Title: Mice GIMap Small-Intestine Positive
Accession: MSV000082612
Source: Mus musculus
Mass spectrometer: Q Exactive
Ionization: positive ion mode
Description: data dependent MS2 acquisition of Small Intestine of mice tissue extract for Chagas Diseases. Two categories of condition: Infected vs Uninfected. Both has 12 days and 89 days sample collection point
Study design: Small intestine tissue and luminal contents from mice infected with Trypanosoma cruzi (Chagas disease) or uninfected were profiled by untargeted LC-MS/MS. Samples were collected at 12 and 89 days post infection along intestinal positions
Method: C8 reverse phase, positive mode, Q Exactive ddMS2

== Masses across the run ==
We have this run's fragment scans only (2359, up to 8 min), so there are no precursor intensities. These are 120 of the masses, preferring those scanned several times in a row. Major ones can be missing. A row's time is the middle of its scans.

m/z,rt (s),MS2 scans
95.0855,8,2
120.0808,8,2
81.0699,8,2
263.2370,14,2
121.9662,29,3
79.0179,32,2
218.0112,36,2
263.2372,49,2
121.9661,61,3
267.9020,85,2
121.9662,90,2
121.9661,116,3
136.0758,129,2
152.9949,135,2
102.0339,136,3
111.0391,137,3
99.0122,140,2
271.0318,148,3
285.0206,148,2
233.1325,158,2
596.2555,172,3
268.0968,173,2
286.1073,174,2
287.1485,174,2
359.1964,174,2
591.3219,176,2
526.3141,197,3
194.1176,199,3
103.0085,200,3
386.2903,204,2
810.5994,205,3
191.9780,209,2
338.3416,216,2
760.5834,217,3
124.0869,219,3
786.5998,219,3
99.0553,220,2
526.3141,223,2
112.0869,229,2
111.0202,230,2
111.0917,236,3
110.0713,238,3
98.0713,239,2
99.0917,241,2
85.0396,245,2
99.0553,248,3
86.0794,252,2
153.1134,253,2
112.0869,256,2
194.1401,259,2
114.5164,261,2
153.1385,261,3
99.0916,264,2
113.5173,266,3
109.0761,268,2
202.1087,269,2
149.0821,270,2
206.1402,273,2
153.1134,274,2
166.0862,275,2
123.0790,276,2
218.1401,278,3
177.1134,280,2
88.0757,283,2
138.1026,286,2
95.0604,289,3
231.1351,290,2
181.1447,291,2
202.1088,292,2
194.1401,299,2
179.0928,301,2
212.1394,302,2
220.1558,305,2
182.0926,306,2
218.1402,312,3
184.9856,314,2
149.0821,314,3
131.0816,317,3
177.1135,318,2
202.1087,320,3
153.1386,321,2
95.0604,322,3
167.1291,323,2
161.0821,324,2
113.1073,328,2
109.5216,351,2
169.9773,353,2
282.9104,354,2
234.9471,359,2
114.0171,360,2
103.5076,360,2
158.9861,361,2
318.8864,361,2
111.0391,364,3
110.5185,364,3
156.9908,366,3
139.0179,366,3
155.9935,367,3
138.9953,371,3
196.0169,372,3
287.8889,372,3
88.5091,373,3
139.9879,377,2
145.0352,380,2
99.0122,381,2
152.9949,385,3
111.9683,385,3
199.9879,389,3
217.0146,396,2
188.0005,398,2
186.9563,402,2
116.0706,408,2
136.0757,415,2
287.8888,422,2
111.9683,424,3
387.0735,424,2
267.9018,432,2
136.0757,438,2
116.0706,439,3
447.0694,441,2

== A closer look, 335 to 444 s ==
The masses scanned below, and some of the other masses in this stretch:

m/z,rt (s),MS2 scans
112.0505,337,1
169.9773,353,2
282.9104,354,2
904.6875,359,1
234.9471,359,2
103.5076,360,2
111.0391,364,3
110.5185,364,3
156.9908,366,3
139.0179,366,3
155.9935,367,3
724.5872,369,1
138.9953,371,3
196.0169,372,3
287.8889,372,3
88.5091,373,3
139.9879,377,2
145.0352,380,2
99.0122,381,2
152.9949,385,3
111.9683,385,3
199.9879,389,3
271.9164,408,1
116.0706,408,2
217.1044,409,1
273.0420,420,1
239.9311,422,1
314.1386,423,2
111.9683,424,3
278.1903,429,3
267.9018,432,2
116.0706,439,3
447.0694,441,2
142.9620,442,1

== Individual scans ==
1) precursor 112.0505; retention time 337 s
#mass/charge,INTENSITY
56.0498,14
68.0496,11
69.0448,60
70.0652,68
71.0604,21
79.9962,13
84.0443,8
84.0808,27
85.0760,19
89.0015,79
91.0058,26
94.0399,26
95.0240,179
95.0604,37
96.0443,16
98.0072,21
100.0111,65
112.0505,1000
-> Ion formula probably C4H6N3O+. This spectrum alone may not be enough to confirm it.

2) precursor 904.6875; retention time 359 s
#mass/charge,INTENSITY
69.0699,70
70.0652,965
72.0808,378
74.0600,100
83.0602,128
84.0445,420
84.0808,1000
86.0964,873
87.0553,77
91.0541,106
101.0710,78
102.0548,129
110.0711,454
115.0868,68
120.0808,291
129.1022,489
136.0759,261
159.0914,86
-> Small ions: 159.0914 C10H11N2+, 136.0759 C8H10NO+, 129.1022 C6H13N2O+, 120.0808 C8H10N+, 115.0868 C5H11N2O+, 110.0711 C5H8N3+, 102.0548 C4H8NO2+, 101.0710 C4H9N2O+, 91.0541 C7H7+, 87.0553 C3H7N2O+, 86.0964 C5H12N+, 84.0808 C5H10N+, 84.0445 C4H6NO+, 83.0602 C4H7N2+, 74.0600 C3H8NO+, 72.0808 C4H10N+, 70.0652 C4H8N+, 69.0699 C5H9+. Commonly read as 136.0759 (tyrosine immonium), 120.0808 (phenylalanine immonium), 110.0711 (histidine immonium), though other structures fit.

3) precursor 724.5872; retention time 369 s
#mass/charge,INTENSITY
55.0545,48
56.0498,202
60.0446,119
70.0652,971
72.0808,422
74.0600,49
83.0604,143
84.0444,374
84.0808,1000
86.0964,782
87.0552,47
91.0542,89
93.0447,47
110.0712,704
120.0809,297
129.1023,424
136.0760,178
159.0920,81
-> Small ions: 159.0920 C10H11N2+, 136.0760 C8H10NO+, 129.1023 C6H13N2O+, 120.0809 C8H10N+, 110.0712 C5H8N3+, 91.0542 C7H7+, 86.0964 C5H12N+, 84.0808 C5H10N+, 84.0444 C4H6NO+, 83.0604 C4H7N2+, 72.0808 C4H10N+, 70.0652 C4H8N+, 60.0446 C2H6NO+, 56.0498 C3H6N+. Commonly read as 136.0760 (tyrosine immonium), 120.0809 (phenylalanine immonium), 110.0712 (histidine immonium), though other structures fit.

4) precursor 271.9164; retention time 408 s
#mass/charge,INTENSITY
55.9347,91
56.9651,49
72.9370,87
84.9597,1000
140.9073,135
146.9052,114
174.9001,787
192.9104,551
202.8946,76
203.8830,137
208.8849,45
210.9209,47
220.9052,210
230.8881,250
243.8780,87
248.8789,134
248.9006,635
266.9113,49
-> Likely inorganic or metal-containing ion. Confidence 0.80.

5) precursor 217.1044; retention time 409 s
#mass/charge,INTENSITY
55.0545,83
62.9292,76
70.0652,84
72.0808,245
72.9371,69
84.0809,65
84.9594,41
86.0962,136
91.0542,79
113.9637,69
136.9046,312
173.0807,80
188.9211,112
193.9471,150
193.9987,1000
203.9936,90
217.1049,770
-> Small ions: 173.0807 C8H13O4+, 91.0542 C7H7+, 86.0962 C5H12N+, 84.0809 C5H10N+, 72.0808 C4H10N+, 70.0652 C4H8N+, 55.0545 C4H7+.

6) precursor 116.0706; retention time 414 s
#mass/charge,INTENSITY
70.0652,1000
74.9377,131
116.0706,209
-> The ion is C5H10NO2+. Confidence 1.00. Class: Carboxylic acids and derivatives. May be an in-source fragment.
Peak formulas, by exact mass: 70.0652: C4H8N+ (CH2O2 lost); 116.0706: C5H10NO2+ (precursor)

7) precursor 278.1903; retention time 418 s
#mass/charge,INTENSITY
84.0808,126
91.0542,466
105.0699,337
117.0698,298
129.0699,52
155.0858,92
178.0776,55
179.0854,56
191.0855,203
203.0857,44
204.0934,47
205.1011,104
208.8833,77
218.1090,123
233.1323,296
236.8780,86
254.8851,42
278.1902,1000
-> The ion is C20H24N+. Confidence 1.00. Class: Dibenzocycloheptenes.
Peak formulas, by exact mass: 84.0808: C5H10N+; 91.0542: C7H7+; 105.0699: C8H9+; 117.0698: C9H9+; 129.0699: C10H9+; 155.0858: C12H11+; 178.0776: C14H10+•; 179.0854: C14H11+ (C6H13N lost); 191.0855: C15H11+ (C5H13N lost); 204.0934: C16H12+•; 205.1011: C16H13+ (C4H11N lost); 218.1090: C17H14+•; 233.1323: C18H17+ (C2H7N lost); 278.1902: C20H24N+ (precursor)

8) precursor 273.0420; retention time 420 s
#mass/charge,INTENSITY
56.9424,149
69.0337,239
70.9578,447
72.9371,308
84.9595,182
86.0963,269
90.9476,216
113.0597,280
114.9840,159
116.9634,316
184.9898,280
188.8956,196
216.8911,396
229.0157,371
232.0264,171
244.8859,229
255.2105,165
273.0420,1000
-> Probably not a sample metabolite as such: iron adduct ion, FeC10H17O5+. Confidence 0.85.

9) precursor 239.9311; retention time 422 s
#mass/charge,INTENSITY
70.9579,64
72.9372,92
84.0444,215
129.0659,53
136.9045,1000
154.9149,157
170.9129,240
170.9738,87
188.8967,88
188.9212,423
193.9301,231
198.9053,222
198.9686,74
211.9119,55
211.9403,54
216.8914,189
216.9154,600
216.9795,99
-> Likely inorganic or metal-containing ion. Confidence 0.80.

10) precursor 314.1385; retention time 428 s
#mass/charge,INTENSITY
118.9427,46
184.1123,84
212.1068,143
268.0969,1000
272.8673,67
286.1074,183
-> [M+H]+ of C18H19NO4, probably Coumarin 314, CCOC(=O)c1cc2cc3c4c(c2oc1=O)CCCN4CCC3. Confidence 0.89. Class: Coumarins and derivatives.
Ranked candidates for C18H19NO4 [M+H]+: Coumarin 314, CCOC(=O)c1cc2cc3c4c(c2oc1=O)CCCN4CCC3 (0.89); none of these (0.11)
Peak formulas, by exact mass: 184.1123: C13H14N+; 212.1068: C14H14NO+; 268.0969: C16H14NO3+ (C2H6O lost); 286.1074: C16H16NO4+ (C2H4 lost)

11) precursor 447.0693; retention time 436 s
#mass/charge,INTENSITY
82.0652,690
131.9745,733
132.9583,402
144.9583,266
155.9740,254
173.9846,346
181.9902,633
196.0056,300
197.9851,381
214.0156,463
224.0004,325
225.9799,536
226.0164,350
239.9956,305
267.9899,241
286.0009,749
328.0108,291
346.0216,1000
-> Small ions: 82.0652 C5H8N+.

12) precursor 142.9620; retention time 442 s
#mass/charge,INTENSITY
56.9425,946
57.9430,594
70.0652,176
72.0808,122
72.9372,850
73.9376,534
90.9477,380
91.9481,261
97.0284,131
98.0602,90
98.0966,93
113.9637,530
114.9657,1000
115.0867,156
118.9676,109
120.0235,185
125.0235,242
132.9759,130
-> Likely inorganic or metal-containing ion. Confidence 0.80.

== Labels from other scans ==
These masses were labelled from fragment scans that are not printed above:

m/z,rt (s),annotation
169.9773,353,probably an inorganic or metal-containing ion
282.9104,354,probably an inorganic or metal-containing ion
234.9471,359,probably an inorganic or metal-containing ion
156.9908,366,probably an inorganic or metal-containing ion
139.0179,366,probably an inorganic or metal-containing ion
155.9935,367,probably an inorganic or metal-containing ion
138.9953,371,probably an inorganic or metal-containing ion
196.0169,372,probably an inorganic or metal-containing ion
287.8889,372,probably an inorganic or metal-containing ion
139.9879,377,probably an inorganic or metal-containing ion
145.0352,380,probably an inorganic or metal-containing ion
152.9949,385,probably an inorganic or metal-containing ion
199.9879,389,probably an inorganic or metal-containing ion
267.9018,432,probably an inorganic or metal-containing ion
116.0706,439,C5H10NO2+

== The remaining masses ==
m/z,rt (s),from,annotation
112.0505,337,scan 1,tentatively C4H6N3O+
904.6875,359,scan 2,unassigned
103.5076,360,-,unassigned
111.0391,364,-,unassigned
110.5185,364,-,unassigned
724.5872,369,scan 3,unassigned
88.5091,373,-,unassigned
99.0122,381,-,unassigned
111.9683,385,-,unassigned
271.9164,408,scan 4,probably an inorganic or metal-containing ion
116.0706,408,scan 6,C5H10NO2+
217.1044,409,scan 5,unassigned
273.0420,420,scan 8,probably an iron adduct ion
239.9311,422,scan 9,probably an inorganic or metal-containing ion
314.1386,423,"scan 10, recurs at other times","likely Coumarin 314, C18H19NO4 [M+H]+, usually a lab contaminant (perhaps background, or a peak's tail)"
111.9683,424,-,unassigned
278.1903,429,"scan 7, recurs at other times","C20H24N+ (perhaps background, or a peak's tail)"
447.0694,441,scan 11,unassigned
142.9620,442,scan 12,probably an inorganic or metal-containing ion